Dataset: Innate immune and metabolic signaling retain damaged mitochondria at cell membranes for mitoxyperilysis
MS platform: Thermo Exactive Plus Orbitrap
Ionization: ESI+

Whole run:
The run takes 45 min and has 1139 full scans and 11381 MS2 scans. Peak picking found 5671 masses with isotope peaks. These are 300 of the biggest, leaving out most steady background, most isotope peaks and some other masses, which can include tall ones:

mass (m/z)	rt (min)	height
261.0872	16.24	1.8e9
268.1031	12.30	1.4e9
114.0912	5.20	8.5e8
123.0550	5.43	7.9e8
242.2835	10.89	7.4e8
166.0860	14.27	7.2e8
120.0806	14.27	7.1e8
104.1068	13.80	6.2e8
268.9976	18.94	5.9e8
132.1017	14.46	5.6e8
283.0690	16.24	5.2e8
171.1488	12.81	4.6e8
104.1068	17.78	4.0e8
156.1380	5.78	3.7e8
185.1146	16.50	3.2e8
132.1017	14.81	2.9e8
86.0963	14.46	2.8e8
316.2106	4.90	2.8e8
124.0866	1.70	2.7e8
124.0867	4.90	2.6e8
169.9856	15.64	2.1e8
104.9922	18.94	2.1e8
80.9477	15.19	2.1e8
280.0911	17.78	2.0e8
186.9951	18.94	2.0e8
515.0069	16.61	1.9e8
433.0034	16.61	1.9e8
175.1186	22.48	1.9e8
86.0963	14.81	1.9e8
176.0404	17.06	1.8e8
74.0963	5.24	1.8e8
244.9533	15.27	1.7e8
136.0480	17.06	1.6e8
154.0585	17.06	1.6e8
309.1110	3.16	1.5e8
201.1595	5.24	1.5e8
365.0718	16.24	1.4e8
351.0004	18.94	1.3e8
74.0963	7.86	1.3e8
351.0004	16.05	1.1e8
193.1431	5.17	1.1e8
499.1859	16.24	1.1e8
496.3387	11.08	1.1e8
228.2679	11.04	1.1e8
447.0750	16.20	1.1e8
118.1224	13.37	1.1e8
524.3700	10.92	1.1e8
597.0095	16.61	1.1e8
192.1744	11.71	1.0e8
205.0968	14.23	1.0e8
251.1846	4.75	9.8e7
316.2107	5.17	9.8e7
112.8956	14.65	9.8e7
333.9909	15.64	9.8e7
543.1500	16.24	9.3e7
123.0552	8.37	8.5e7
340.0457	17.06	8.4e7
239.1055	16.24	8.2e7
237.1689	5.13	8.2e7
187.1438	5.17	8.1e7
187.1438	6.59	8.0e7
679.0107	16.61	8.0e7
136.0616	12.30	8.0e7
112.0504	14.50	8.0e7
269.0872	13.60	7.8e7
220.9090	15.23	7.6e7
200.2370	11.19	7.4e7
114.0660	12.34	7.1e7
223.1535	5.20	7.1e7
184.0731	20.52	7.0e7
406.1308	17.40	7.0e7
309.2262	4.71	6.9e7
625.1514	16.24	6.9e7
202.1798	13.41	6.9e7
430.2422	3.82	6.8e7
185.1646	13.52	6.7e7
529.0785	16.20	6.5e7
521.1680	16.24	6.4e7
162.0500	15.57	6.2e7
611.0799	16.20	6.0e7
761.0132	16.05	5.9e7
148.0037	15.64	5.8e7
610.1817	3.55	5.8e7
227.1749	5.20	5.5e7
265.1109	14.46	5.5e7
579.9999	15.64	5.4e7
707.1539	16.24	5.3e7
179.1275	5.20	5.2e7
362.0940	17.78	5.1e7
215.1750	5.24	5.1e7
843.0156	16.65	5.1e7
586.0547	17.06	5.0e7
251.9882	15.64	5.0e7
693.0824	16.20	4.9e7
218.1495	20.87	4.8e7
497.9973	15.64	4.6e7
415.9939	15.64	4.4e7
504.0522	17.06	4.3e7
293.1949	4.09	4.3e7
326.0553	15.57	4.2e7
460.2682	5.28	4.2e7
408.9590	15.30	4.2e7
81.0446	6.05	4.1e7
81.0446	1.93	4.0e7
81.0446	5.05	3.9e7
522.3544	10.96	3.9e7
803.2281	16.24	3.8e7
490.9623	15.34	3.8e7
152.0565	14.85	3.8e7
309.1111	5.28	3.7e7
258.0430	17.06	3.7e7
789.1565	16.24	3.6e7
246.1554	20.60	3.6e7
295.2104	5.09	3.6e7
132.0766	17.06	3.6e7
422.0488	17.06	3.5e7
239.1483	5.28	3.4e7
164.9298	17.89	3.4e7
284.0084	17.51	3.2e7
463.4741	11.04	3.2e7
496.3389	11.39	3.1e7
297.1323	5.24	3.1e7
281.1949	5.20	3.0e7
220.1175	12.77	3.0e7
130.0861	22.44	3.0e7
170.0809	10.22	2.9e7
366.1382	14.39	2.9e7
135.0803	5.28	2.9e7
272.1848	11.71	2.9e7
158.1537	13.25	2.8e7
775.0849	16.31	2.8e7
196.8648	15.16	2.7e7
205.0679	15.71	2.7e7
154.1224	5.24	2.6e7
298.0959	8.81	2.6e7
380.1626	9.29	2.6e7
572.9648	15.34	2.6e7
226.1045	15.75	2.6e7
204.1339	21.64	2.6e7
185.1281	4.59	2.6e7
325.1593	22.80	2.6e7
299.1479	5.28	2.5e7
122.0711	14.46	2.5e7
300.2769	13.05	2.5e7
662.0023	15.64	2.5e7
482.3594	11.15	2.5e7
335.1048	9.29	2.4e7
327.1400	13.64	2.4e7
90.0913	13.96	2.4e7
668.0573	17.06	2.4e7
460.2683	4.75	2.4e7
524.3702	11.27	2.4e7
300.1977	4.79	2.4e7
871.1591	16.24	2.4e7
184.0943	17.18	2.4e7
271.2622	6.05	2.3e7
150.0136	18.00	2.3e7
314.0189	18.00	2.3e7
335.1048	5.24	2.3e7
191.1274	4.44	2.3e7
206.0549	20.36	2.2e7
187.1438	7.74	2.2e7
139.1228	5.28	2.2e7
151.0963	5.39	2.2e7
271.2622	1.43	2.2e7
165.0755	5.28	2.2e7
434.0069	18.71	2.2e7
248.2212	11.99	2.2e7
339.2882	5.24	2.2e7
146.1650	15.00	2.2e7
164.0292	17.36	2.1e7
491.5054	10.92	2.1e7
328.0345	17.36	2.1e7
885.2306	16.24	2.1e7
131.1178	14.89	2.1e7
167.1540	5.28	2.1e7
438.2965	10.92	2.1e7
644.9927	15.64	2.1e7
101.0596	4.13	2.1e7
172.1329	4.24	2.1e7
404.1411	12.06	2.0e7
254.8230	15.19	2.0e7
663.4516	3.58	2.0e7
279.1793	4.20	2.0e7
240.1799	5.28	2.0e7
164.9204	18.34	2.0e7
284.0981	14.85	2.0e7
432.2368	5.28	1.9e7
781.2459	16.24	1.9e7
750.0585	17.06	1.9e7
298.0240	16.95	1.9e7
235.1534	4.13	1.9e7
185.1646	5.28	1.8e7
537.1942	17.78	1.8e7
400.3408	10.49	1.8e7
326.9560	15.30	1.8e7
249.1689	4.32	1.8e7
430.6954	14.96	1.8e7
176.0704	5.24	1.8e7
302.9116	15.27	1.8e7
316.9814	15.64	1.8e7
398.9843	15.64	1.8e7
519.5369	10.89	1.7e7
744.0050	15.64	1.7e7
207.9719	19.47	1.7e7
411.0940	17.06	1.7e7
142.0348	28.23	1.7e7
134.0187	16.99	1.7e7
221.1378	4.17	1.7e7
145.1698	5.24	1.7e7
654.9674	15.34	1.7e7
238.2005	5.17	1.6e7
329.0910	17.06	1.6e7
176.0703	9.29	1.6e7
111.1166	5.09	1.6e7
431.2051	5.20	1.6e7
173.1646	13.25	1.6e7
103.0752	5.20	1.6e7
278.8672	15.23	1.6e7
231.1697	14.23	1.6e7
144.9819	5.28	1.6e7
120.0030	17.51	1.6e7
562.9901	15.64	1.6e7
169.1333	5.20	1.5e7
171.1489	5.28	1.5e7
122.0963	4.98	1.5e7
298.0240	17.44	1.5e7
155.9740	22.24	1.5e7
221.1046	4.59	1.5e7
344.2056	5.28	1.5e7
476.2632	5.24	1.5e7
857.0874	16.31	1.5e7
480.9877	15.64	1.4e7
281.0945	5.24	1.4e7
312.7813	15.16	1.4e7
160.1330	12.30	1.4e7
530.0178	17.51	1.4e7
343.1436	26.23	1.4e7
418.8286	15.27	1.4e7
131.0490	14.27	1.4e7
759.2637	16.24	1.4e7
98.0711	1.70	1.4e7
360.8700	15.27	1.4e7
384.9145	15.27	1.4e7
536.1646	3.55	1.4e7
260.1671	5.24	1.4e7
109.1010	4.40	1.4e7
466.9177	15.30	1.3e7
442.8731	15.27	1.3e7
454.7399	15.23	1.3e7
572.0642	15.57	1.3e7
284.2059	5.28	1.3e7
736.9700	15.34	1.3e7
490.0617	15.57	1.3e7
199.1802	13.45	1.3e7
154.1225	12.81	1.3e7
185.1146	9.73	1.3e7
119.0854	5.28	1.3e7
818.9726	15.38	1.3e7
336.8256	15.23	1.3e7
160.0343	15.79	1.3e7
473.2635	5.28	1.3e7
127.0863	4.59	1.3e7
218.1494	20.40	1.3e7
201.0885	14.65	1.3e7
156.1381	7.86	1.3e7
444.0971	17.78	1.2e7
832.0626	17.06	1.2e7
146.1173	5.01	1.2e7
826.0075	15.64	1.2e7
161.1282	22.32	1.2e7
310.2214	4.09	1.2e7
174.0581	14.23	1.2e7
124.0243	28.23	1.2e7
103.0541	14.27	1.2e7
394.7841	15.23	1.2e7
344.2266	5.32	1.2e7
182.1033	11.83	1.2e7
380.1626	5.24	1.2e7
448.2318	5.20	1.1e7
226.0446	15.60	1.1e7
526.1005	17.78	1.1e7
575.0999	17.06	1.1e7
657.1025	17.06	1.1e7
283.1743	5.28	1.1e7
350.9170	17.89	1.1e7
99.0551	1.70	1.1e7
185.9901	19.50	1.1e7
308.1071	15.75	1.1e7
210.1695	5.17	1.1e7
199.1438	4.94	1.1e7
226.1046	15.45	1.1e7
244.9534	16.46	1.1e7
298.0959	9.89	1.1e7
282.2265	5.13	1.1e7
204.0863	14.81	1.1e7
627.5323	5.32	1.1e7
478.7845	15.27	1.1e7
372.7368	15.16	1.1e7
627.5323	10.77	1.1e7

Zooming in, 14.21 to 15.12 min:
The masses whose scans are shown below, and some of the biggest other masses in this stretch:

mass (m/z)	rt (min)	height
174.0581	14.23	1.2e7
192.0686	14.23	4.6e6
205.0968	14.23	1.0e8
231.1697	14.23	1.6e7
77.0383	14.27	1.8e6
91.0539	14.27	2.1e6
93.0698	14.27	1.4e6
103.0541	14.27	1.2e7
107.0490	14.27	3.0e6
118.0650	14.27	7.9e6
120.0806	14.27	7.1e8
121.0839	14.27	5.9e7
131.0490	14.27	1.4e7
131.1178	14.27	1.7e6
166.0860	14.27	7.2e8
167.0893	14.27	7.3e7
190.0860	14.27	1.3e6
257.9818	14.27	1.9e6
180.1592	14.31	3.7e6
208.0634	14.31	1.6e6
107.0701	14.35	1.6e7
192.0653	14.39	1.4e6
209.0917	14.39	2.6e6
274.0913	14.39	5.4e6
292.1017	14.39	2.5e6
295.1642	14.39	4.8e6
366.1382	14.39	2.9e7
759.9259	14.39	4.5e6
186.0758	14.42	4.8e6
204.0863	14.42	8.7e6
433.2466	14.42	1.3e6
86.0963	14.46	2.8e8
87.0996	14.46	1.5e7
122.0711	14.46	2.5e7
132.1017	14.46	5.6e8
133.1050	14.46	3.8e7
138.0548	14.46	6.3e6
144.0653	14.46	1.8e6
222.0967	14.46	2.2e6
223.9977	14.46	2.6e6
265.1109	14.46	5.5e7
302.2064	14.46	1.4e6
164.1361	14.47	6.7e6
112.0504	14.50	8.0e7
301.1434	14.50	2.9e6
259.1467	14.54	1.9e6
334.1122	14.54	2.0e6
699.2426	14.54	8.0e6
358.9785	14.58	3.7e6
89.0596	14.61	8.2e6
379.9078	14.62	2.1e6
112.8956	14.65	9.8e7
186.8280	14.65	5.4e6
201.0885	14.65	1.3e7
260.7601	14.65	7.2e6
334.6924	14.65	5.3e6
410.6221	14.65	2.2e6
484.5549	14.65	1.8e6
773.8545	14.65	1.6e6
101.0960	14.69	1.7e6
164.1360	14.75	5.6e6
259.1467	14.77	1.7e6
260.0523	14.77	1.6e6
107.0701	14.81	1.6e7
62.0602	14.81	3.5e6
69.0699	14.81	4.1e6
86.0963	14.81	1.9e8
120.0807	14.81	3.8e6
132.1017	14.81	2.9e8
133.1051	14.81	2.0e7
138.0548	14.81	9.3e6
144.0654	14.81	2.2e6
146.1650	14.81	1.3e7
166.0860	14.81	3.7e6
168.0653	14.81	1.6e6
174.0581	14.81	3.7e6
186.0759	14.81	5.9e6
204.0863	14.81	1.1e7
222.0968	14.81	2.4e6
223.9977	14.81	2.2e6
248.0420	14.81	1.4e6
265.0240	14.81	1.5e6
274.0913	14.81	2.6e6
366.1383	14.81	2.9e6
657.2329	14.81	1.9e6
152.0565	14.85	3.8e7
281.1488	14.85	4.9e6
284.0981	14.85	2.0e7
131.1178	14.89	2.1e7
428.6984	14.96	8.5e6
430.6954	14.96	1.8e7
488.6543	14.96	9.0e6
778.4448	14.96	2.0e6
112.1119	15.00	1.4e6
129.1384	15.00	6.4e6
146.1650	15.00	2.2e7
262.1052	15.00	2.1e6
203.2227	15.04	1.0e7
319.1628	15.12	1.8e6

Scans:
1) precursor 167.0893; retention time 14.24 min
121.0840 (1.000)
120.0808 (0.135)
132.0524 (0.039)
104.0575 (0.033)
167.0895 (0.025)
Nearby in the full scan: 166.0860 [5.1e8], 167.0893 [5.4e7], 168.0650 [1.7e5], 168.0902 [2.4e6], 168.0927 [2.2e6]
The ion is C9H12NO2+. What was isolated is the M+1 isotope of that ion.

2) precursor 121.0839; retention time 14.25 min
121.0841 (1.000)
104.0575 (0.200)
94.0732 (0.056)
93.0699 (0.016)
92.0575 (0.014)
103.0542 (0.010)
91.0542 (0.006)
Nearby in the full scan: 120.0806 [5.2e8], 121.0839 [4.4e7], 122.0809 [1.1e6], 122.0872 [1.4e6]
The ion is C8H10N+. What was isolated is the M+1 isotope of that ion.

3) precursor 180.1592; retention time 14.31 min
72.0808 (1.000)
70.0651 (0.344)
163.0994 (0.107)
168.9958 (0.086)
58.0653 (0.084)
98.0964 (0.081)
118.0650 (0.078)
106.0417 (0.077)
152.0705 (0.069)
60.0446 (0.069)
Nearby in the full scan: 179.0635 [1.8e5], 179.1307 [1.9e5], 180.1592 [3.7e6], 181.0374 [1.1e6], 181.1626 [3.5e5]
Unknown.

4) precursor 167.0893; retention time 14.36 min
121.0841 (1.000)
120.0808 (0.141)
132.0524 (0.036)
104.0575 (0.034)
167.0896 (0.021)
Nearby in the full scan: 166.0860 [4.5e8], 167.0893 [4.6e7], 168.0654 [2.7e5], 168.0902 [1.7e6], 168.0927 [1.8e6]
The ion is C9H12NO2+. What was isolated is the M+1 isotope of that ion.

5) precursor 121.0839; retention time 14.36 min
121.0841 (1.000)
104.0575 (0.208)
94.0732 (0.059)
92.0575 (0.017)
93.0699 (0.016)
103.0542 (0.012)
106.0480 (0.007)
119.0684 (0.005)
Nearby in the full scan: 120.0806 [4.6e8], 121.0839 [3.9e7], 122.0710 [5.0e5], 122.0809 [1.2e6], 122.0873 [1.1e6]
The ion is C8H10N+. What was isolated is the M+1 isotope of that ion.

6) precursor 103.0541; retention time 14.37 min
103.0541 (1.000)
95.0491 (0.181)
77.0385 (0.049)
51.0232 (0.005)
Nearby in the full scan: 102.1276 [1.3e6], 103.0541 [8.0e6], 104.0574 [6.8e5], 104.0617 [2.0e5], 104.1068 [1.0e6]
The ion is C8H7+. Possibly formed in the source.

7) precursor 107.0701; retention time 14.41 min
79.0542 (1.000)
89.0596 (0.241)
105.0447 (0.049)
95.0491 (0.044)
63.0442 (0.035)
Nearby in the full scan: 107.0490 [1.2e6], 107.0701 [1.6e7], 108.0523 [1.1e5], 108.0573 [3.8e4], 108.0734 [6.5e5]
The ion is C4H11O3+. Much of the strong signal is not assigned to this ion.

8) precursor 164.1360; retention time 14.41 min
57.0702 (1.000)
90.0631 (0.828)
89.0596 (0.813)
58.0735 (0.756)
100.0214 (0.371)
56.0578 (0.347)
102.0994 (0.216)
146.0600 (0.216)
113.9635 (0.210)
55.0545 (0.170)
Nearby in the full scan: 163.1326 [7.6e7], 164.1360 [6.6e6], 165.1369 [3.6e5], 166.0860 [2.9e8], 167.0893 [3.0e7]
No confident match or formula.

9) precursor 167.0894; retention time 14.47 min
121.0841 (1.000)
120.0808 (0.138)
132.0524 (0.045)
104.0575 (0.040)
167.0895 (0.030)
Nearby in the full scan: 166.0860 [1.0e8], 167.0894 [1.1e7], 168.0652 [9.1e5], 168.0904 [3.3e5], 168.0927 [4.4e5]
The ion is C9H12NO2+. What was isolated is the M+1 isotope of that ion.

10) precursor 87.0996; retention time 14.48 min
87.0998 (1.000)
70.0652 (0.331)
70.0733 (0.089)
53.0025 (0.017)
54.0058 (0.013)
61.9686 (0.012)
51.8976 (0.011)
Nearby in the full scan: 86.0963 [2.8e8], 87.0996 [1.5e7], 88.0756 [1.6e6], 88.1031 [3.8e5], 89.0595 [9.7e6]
Likely formula C5H11N ([M+H]+, ion C5H12N+). What was isolated is the M+1 isotope of that ion.

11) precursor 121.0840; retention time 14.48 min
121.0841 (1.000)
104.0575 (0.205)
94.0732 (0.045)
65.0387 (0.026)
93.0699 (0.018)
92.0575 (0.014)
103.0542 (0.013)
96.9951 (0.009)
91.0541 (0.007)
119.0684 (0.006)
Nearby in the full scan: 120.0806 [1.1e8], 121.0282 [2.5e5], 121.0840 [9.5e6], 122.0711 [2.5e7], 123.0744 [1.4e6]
The ion is C8H10N+. What was isolated is the M+1 isotope of that ion.

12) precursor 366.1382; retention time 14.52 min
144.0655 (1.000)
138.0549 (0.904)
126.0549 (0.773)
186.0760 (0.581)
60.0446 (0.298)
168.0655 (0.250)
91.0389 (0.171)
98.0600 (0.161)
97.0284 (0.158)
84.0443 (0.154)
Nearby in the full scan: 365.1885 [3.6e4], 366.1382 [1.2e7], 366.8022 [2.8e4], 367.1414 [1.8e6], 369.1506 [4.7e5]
The ion is C14H24NO10+. Likely class: Organooxygen compounds.
Peak formulas, by exact mass: 60.0446 C2H6NO+; 84.0443 C4H6NO+; 91.0389 C3H7O3+; 97.0284 C5H5O2+; 98.0600 C5H8NO+; 126.0549 C6H8NO2+; 138.0549 C7H8NO2+; 144.0655 C6H10NO3+; 168.0655 C8H10NO3+ (C6H14O7 lost); 186.0760 C8H12NO4+ (C6H12O6 lost)

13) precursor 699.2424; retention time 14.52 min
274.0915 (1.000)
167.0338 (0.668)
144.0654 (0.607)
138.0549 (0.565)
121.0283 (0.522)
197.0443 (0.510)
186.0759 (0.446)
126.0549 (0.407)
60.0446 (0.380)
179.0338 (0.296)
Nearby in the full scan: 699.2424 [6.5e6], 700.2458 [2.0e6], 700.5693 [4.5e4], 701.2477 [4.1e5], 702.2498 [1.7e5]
Tentative composition C27H43N2O19+.
Peak formulas, by exact mass: 60.0446 C2H6NO+; 121.0283 C7H5O2+; 126.0549 C6H8NO2+; 138.0549 C7H8NO2+; 144.0654 C6H10NO3+; 167.0338 C8H7O4+; 179.0338 C9H7O4+; 186.0759 C8H12NO4+; 197.0443 C9H9O5+; 274.0915 C11H16NO7+

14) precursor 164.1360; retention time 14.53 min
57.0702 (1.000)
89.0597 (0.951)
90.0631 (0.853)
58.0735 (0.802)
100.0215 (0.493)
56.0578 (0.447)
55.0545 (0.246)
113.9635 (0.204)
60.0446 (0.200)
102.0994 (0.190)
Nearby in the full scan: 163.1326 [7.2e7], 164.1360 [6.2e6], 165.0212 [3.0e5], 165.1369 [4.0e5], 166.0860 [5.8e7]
Unknown.

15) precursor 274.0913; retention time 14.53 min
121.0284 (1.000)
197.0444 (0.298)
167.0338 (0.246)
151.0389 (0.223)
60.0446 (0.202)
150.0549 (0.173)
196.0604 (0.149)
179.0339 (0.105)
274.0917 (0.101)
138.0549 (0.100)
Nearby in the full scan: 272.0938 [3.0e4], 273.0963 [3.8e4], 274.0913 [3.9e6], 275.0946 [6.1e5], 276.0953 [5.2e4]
The ion is C11H16NO7+. Likely class: Organooxygen compounds.
Peak formulas, by exact mass: 60.0446 C2H6NO+; 121.0284 C7H5O2+ (C4H11NO5 lost); 138.0549 C7H8NO2+ (C4H8O5 lost); 150.0549 C8H8NO2+ (C3H8O5 lost); 151.0389 C8H7O3+ (C3H9NO4 lost); 167.0338 C8H7O4+ (C3H9NO3 lost); 179.0339 C9H7O4+; 196.0604 C9H10NO4+ (C2H6O3 lost); 197.0444 C9H9O5+ (C2H7NO2 lost); 274.0917 precursor

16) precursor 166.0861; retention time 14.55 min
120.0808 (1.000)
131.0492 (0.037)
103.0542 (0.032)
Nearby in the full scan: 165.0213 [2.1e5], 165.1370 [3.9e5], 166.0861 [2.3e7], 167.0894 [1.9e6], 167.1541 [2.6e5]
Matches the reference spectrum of Phenylalanine. Formula C9H11NO2, ion [M+H]+, structure NC(Cc1ccccc1)C(=O)O. Belongs to Carboxylic acids and derivatives.
Peak formulas, by exact mass: 103.0542 C8H7+ (CH5NO2 lost); 120.0808 C8H10N+ (CH2O2 lost); 131.0492 C9H7O+ (H2O + NH3 lost)

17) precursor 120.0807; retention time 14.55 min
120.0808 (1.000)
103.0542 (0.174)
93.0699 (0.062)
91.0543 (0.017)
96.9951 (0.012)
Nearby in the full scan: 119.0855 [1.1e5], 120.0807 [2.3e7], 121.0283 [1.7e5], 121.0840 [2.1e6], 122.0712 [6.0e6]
Elutes with scan 16, whose fragments include this mass, so it may be a piece formed before the scan. Without that clue: The ion is C8H10N+. Possibly formed in the source.
Peak formulas, by exact mass: 91.0543 C7H7+ (CH3N lost); 93.0699 C7H9+ (HCN lost); 103.0542 C8H7+ (NH3 lost); 120.0808 precursor

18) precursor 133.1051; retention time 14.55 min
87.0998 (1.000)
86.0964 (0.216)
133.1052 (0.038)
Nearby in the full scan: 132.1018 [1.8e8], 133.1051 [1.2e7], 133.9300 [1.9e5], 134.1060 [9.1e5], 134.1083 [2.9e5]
The ion is C6H14NO2+. What was isolated is the M+1 isotope of that ion.

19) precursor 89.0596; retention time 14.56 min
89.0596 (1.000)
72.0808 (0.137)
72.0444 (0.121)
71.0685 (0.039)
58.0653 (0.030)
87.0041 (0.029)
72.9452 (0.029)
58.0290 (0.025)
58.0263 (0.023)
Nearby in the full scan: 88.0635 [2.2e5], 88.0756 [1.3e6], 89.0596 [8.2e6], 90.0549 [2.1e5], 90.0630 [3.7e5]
The ion is C4H9O2+. Another ion of the same compound would help confirm this.

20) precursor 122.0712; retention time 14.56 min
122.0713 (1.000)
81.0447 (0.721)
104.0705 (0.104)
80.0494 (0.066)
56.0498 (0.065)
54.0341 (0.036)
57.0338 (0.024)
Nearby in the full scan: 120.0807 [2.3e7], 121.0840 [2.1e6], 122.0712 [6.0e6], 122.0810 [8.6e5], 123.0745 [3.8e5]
The ion is C6H8N3+.
Peak formulas, by exact mass: 54.0341 C3H4N+ (C3H4N2 lost); 56.0498 C3H6N+ (C3H2N2 lost); 80.0494 C5H6N+ (CH2N2 lost); 81.0447 C4H5N2+ (C2H3N lost); 122.0713 precursor

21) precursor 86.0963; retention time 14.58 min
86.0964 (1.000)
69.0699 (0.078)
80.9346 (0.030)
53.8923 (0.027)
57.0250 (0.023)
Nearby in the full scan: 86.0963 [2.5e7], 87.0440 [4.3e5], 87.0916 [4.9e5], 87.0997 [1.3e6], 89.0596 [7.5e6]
The ion is C5H12N+.

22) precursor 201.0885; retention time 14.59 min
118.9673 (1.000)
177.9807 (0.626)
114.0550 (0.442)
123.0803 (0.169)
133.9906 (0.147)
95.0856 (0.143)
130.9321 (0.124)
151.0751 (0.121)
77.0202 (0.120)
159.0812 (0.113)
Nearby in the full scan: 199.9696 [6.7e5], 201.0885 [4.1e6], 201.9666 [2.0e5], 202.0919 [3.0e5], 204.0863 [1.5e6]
By mass alone: 123.0803 C8H11O+, 114.0550 C5H8NO2+, 95.0856 C7H11+.

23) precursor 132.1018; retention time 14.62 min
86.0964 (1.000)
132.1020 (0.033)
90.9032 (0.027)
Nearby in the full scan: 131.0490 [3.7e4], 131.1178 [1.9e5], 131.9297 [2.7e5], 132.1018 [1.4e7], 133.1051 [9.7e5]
Likely formula C6H13NO2 ([M+H]+, ion C6H14NO2+). Likely class: Carboxylic acids and derivatives.
Peak formulas, by exact mass: 86.0964 C5H12N+ (CH2O2 lost); 132.1020 precursor
Chance of each structure for C6H13NO2 [M+H]+: Isoleucine, CCC(C)C(N)C(=O)O 27%; Leucine, CC(C)CC(N)C(=O)O 5%; none of these 68%

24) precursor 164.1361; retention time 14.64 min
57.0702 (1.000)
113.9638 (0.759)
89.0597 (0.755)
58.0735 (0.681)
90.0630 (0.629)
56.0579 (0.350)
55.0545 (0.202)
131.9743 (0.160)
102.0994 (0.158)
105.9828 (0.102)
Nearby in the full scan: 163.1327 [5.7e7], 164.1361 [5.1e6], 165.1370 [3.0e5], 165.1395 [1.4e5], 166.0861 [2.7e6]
Unknown.

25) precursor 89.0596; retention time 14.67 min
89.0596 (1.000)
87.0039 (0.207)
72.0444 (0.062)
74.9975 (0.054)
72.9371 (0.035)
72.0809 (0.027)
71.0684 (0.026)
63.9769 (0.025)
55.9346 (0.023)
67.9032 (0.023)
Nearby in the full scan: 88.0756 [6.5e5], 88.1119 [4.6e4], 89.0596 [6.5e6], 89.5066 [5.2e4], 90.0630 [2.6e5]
Tentative composition C4H9O2+. Another ion of the same compound would help confirm this.

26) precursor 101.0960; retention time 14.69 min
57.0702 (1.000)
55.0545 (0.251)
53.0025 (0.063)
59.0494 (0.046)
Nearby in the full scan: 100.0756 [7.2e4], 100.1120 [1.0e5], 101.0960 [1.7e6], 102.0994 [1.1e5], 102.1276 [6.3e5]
Likely formula C6H12O ([M+H]+, ion C6H13O+). Likely class: Organooxygen compounds.
Peak formulas, by exact mass: 55.0545 C4H7+ (C2H6O lost); 57.0702 C4H9+ (C2H4O lost); 59.0494 C3H7O+ (C3H6 lost)
Chance of each structure: n-Butyl vinyl ether, C=COCCCC as [M+H]+ 9%; 2-Butoxyethanol, CCCCOCCO as [M+H-H2O]+ 4%; 1-ethenoxy-2-methylpropane, C=COCC(C)C as [M+H]+ 4%; 3-methylpentanal, CCC(C)CC=O as [M+H]+ 3%; 3,3-Dimethylbutyraldehyde, CC(C)(C)CC=O as [M+H]+ 3%; none of these 77%

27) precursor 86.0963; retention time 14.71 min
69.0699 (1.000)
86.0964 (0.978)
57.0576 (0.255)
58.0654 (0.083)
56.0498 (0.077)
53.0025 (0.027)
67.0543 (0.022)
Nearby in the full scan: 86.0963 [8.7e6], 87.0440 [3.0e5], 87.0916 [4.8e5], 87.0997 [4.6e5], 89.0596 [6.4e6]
The ion is C5H12N+. Possibly formed in the source.
Peak formulas, by exact mass: 56.0498 C3H6N+ (C2H6 lost); 58.0654 C3H8N+ (C2H4 lost); 69.0699 C5H9+ (NH3 lost); 86.0964 precursor

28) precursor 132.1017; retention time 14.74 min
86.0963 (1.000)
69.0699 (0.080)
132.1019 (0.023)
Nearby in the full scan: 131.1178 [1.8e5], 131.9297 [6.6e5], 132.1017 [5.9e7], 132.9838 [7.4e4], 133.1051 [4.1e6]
[M+H]+ of C6H13NO2; a weak lead is Isoleucine, CCC(C)C(N)C(=O)O or something close to it. Likely class: Carboxylic acids and derivatives.
Peak formulas, by exact mass: 69.0699 C5H9+ (CH5NO2 lost); 86.0963 C5H12N+ (CH2O2 lost); 132.1019 precursor

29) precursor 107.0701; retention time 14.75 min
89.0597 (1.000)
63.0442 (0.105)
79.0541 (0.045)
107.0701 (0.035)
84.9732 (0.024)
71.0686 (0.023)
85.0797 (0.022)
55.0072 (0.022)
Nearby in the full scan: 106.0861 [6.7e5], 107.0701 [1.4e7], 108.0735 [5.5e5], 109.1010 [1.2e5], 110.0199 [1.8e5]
[M+H]+ of C4H10O3; a weak lead is Diethylene glycol, OCCOCCO or something close to it. Likely class: Organooxygen compounds.
Peak formulas, by exact mass: 63.0442 C2H7O2+ (C2H4O lost); 89.0597 C4H9O2+ (H2O lost); 107.0701 precursor
Chance of each structure for C4H10O3 [M+H]+: Diethylene glycol, OCCOCCO 47%; none of these 53%

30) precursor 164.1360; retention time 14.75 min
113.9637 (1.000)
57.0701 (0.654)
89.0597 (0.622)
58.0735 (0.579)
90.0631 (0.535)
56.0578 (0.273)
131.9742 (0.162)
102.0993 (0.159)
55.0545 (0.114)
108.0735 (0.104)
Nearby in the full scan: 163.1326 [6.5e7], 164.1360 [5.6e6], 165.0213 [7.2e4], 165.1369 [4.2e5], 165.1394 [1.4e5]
Losses from the precursor: C4H8 to 108.0735.

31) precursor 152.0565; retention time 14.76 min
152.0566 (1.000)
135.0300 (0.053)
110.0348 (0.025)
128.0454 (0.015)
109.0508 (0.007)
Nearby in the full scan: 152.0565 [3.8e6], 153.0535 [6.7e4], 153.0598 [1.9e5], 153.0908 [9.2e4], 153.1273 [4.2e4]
The ion is C5H6N5O+. Likely class: Imidazopyrimidines.
Peak formulas, by exact mass: 109.0508 C4H5N4+ (HNCO lost); 110.0348 C4H4N3O+ (CH2N2 lost); 135.0300 C5H3N4O+ (NH3 lost); 152.0566 precursor

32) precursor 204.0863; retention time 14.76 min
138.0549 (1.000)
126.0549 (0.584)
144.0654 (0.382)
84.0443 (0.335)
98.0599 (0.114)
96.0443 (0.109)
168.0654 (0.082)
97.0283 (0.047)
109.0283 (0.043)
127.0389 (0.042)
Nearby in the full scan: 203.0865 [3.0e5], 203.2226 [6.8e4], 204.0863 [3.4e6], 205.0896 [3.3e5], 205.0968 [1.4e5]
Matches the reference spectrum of N-acetylglucosamine. Formula C8H15NO6, ion [M+H-H2O]+, structure CC(O)=NC1C(O)OC(CO)C(O)C1O. Ambiguous: N-Acetyl-D-Mannosamine (CC(=O)NC(C=O)C(O)C(O)C(O)CO) fits too. (Organic oxygen compounds > Organooxygen compounds).
Peak formulas, by exact mass: 84.0443 C4H6NO+ (C4H8O4 lost); 96.0443 C5H6NO+ (C3H8O4 lost); 97.0283 C5H5O2+ (C3H9NO3 lost); 98.0599 C5H8NO+ (C3H6O4 lost); 109.0283 C6H5O2+; 126.0549 C6H8NO2+ (C2H6O3 lost); 127.0389 C6H7O3+ (C2H7NO2 lost); 138.0549 C7H8NO2+; 144.0654 C6H10NO3+ (C2H4O2 lost); 168.0654 C8H10NO3+ (2 H2O lost)

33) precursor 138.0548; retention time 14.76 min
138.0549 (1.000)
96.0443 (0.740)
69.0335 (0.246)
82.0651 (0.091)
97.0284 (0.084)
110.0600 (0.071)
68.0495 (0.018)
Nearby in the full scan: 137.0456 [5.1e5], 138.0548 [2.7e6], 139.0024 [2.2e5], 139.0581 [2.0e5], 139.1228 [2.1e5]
Comes out with scan 32, which has this ion among its fragments, so it may be a piece formed before the scan. From this scan alone: The ion is C7H8NO2+. Possibly formed in the source.
Peak formulas, by exact mass: 69.0335 C4H5O+ (C3H3NO lost); 82.0651 C5H8N+ (C2O2 lost); 96.0443 C5H6NO+ (C2H2O lost); 97.0284 C5H5O2+ (C2H3N lost); 110.0600 C6H8NO+ (CO lost); 138.0549 precursor

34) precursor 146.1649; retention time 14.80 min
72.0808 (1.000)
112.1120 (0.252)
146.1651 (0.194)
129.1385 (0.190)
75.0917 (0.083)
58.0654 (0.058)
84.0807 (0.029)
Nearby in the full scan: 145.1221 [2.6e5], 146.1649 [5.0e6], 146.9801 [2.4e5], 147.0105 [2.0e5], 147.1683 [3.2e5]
[M+H]+ of spermidine (C7H19N3); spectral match. NCCCCNCCCN A positional isomer or stereoisomer could give the same spectrum. Compound class: Organic nitrogen compounds / Organonitrogen compounds.
Peak formulas, by exact mass: 58.0654 C3H8N+ (C4H12N2 lost); 72.0808 C4H10N+ (*CCCCN); 75.0917 C3H11N2+ (C4H9N lost); 129.1385 C7H17N2+ (NH3 lost); 146.1651 precursor

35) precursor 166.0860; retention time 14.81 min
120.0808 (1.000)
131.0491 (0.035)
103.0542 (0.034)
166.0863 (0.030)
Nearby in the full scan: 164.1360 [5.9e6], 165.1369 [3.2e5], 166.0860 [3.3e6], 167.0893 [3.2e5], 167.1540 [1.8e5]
Level 2: Phenylalanine | C9H11NO2 | [M+H]+ | c1(CC(N)C(=O)O)ccccc1. (Organic acids and derivatives / Carboxylic acids and derivatives).
Peak formulas, by exact mass: 103.0542 C8H7+ (CH5NO2 lost); 120.0808 C8H10N+ (CH2O2 lost); 131.0491 C9H7O+ (H2O + NH3 lost); 166.0863 precursor

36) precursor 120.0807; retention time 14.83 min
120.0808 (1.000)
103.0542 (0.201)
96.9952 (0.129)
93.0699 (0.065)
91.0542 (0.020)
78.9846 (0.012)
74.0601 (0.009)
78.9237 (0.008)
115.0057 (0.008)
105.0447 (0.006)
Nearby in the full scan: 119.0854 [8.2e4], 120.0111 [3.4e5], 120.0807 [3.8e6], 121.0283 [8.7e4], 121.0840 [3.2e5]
Comes out with scan 35, whose fragments include this mass, so it may be a piece broken off in the ion source. Without that clue: The ion is C8H10N+. Possibly formed in the source.
Peak formulas, by exact mass: 91.0542 C7H7+ (CH3N lost); 93.0699 C7H9+ (HCN lost); 103.0542 C8H7+ (NH3 lost); 120.0808 precursor

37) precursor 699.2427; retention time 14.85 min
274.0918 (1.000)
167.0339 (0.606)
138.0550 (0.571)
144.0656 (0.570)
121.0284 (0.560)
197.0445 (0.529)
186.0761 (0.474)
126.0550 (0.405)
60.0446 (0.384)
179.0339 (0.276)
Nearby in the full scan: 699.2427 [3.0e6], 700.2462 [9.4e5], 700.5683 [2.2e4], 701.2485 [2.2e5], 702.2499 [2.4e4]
Tentative composition C27H43N2O19+.
Peak formulas, by exact mass: 60.0446 C2H6NO+; 121.0284 C7H5O2+; 126.0550 C6H8NO2+; 138.0550 C7H8NO2+; 144.0656 C6H10NO3+; 167.0339 C8H7O4+; 179.0339 C9H7O4+; 186.0761 C8H12NO4+; 197.0445 C9H9O5+; 274.0918 C11H16NO7+

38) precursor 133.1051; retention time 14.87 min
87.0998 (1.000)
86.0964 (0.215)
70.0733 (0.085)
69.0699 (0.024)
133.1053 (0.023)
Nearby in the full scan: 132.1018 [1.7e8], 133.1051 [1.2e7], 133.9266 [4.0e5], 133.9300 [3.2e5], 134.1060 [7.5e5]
The ion is C6H14NO2+. What was isolated is the M+1 isotope of that ion.

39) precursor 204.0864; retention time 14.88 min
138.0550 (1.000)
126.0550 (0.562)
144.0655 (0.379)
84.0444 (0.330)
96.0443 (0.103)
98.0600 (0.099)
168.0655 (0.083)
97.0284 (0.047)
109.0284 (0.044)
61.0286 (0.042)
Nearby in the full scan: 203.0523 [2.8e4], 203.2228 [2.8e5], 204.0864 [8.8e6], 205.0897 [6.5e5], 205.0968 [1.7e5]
Level 2: N-acetylglucosamine | C8H15NO6 | [M+H-H2O]+ | CC(O)=NC1C(O)OC(CO)C(O)C1O Alternative with the same formula: N-Acetyl-D-Mannosamine (CC(=O)NC(C=O)C(O)C(O)C(O)CO). Belongs to Organic oxygen compounds / Organooxygen compounds.
Peak formulas, by exact mass: 61.0286 C2H5O2+ (C6H9NO3 lost); 84.0444 C4H6NO+ (C4H8O4 lost); 96.0443 C5H6NO+ (C3H8O4 lost); 97.0284 C5H5O2+ (C3H9NO3 lost); 98.0600 C5H8NO+ (C3H6O4 lost); 109.0284 C6H5O2+; 126.0550 C6H8NO2+ (C2H6O3 lost); 138.0550 C7H8NO2+; 144.0655 C6H10NO3+ (C2H4O2 lost); 168.0655 C8H10NO3+ (2 H2O lost)

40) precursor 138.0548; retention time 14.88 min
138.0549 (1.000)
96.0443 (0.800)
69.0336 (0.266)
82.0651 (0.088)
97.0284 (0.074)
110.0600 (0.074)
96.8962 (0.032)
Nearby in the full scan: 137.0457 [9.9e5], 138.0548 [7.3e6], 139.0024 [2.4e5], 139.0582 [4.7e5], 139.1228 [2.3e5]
Elutes with scan 32, which has this ion among its fragments, so it may be a piece broken off in the ion source. Without that clue: The ion is C7H8NO2+. Possibly formed in the source.
Peak formulas, by exact mass: 69.0336 C4H5O+ (C3H3NO lost); 82.0651 C5H8N+ (C2O2 lost); 96.0443 C5H6NO+ (C2H2O lost); 97.0284 C5H5O2+ (C2H3N lost); 110.0600 C6H8NO+ (CO lost); 138.0549 precursor

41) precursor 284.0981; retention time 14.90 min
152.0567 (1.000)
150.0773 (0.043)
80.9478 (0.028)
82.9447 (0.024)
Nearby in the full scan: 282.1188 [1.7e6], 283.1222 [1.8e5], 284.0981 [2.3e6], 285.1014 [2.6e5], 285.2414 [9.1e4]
Likely formula C10H13N5O5 ([M+H]+, ion C10H14N5O5+).
Peak formulas, by exact mass: 150.0773 C6H8N5+ (C4H6O5 lost); 152.0567 C5H6N5O+ (C5H8O4 lost)
Chance of each structure for C10H13N5O5 [M+H]+: Guanosine, Nc1nc2c(ncn2C2OC(CO)C(O)C2O)c(=O)[nH]1 16%; Nc1c2ncn(C3OC(CO)C(O)C3O)c2nc[n+]1[O-] 4%; Crotonoside, Nc1nc(O)nc2c1ncn2C1OC(CO)C(O)C1O 4%; none of these 76%

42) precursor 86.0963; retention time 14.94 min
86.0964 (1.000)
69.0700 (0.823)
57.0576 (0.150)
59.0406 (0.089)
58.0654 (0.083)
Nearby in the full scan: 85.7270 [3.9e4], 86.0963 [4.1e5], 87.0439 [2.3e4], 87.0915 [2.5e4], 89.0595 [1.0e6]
Comes out with scan 28, whose fragments include this mass, so it may be a piece formed before the scan. Going by this scan only: Likely formula C5H11N ([M+H]+, ion C5H12N+).
Peak formulas, by exact mass: 58.0654 C3H8N+ (C2H4 lost); 69.0700 C5H9+ (NH3 lost); 86.0964 precursor

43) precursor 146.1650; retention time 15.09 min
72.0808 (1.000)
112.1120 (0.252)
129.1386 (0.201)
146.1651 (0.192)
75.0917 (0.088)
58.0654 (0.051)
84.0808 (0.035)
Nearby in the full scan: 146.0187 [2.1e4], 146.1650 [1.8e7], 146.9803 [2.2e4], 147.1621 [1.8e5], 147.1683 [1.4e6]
spermidine, C7H19N3, [M+H]+, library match (level 2). SMILES NCCCCNCCCN A positional isomer or stereoisomer could give the same spectrum. Belongs to Organic nitrogen compounds > Organonitrogen compounds.
Peak formulas, by exact mass: 58.0654 C3H8N+ (C4H12N2 lost); 72.0808 C4H10N+ (*CCCCN); 75.0917 C3H11N2+ (C4H9N lost); 129.1386 C7H17N2+ (NH3 lost); 146.1651 precursor

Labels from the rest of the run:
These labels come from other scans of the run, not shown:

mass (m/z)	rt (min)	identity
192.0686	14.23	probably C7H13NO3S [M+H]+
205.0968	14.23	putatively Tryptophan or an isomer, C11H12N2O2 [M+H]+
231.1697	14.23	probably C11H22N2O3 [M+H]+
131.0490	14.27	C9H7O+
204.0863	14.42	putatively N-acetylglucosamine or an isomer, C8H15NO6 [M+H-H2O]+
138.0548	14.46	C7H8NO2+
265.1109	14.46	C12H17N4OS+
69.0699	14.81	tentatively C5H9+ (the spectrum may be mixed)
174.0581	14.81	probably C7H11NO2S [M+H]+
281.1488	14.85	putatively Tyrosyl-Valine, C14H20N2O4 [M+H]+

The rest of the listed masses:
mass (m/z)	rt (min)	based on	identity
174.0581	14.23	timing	probably [M+H-H2O]+ of the molecule that gives 192.0686 (C7H13NO3S)
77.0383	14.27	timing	probably an in-source fragment of the molecule that gives 103.0541 (C8H7+)
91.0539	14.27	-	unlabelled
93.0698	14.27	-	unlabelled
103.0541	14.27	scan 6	probably C8H7+
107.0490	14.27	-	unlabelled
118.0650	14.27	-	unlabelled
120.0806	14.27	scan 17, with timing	C8H10N+, probably an in-source fragment of the molecule that gives 166.0860 (putatively Phenylalanine)
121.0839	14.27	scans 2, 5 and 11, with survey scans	probably an isotope peak of 120.0806
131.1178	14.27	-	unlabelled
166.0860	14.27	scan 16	putatively Phenylalanine, C9H11NO2 [M+H]+
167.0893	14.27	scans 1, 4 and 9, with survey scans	probably an isotope peak of 166.0860
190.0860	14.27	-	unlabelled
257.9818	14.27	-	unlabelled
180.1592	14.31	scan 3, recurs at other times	unlabelled (perhaps background, or a peak's tail)
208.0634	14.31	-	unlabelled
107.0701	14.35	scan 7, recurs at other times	probably C4H11O3+ (the spectrum may be mixed) (perhaps background, or a peak's tail)
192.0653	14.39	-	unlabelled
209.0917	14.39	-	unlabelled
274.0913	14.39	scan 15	C11H16NO7+
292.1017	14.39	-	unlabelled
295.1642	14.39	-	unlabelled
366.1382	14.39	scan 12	C14H24NO10+
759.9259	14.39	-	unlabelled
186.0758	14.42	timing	probably [M+H-2H2O]+ of the molecule that gives 204.0863 (putatively N-acetylglucosamine or an isomer)
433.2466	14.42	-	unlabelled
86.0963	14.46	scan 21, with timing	C5H12N+, probably an in-source fragment of the molecule that gives 132.1017 (C6H13NO2)
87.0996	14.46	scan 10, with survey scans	probably an isotope peak of 86.0963
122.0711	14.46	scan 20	C6H8N3+
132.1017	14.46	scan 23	probably C6H13NO2 [M+H]+
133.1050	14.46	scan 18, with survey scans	probably an isotope peak of 132.1017
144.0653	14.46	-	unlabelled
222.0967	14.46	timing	probably [M+H]+ of the molecule that gives 204.0863 (putatively N-acetylglucosamine or an isomer)
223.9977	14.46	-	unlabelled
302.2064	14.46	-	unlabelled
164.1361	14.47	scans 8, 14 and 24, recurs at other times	unlabelled (perhaps background, or a peak's tail)
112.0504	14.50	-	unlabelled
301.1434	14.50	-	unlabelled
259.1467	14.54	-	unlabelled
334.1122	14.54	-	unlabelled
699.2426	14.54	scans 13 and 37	tentatively C27H43N2O19+
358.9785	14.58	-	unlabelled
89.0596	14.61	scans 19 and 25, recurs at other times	probably C4H9O2+ (perhaps background, or a peak's tail)
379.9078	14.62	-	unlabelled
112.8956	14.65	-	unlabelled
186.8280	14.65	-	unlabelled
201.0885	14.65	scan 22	unlabelled
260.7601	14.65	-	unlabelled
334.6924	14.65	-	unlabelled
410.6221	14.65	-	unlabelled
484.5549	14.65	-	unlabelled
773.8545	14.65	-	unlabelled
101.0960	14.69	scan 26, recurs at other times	probably C6H12O [M+H]+ (perhaps background, or a peak's tail)
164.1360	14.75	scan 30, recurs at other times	unlabelled (perhaps background, or a peak's tail)
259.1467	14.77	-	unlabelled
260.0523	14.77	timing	probably [M+K]+ of the molecule that gives 204.0863 (putatively N-acetylglucosamine or an isomer)
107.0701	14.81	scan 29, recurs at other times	tentatively Diethylene glycol or an isomer, C4H10O3 [M+H]+, usually a lab contaminant (perhaps background, or a peak's tail)
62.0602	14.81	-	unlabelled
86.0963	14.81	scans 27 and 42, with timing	C5H12N+, probably an in-source fragment of the molecule that gives 132.1017 (tentatively Isoleucine or an isomer)
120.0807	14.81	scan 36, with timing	C8H10N+, probably an in-source fragment of the molecule that gives 166.0860 (putatively Phenylalanine)
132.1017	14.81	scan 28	tentatively Isoleucine or an isomer, C6H13NO2 [M+H]+
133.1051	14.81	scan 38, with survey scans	probably an isotope peak of 132.1017
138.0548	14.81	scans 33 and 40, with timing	C7H8NO2+, probably an in-source fragment of the molecule that gives 204.0863 (putatively N-acetylglucosamine or an isomer)
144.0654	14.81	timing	probably an in-source fragment of the molecule that gives 204.0863 (putatively N-acetylglucosamine or an isomer)
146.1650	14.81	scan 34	putatively spermidine, C7H19N3 [M+H]+
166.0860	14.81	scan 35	putatively Phenylalanine, C9H11NO2 [M+H]+
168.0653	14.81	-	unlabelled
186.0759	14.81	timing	probably [M+H-2H2O]+ of the molecule that gives 204.0863 (putatively N-acetylglucosamine or an isomer)
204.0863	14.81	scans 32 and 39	putatively N-acetylglucosamine or an isomer, C8H15NO6 [M+H-H2O]+
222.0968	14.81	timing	probably [M+H]+ of the molecule that gives 204.0863 (putatively N-acetylglucosamine or an isomer)
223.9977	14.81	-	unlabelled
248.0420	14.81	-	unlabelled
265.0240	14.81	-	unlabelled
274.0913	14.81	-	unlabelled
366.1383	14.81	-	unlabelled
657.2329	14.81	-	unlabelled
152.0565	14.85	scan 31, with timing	C5H6N5O+, probably an in-source fragment of the molecule that gives 284.0981 (C10H13N5O5)
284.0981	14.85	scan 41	probably C10H13N5O5 [M+H]+
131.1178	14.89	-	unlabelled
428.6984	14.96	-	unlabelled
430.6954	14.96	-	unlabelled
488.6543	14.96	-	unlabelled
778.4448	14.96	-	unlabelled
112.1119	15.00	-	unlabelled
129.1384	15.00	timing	probably [M+H-NH3]+ of the molecule that gives 146.1650 (putatively spermidine)
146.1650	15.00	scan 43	putatively spermidine, C7H19N3 [M+H]+
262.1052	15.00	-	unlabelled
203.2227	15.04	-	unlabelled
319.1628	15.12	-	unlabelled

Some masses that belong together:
- At 14.23 min, 2 masses probably come from one molecule, C7H13NO3S: 192.0686 [M+H]+ and 174.0581 [M+H-H2O]+.
- At 14.27 min, 2 masses probably come from one molecule, putatively Phenylalanine (C9H11NO2): 166.0860 [M+H]+ and 120.0806 fragment.
- At 14.42 min, 3 masses probably come from one molecule, putatively N-acetylglucosamine or an isomer (C8H15NO6): 204.0863 [M+H-H2O]+, 222.0967 [M+H]+ and 186.0758 [M+H-2H2O]+.
- At 14.46 min, 2 masses probably come from one molecule, C6H13NO2: 132.1017 [M+H]+ and 86.0963 fragment.
- At 14.81 min, 2 masses probably come from one molecule, putatively Phenylalanine (C9H11NO2): 166.0860 [M+H]+ and 120.0807 fragment.
- At 14.81 min, 6 masses probably come from one molecule, putatively N-acetylglucosamine or an isomer (C8H15NO6): 204.0863 [M+H-H2O]+, 222.0968 [M+H]+, 260.0523 [M+K]+, 186.0759 [M+H-2H2O]+, 138.0548 fragment and 144.0654 fragment.
- At 14.81 min, 2 masses probably come from one molecule, tentatively Isoleucine or an isomer (C6H13NO2): 132.1017 [M+H]+ and 86.0963 fragment.
- At 14.85 min, 2 masses probably come from one molecule, C10H13N5O5: 284.0981 [M+H]+ and 152.0565 fragment.
- At 15.00 min, 2 masses probably come from one molecule, putatively spermidine (C7H19N3): 146.1650 [M+H]+ and 129.1384 [M+H-NH3]+.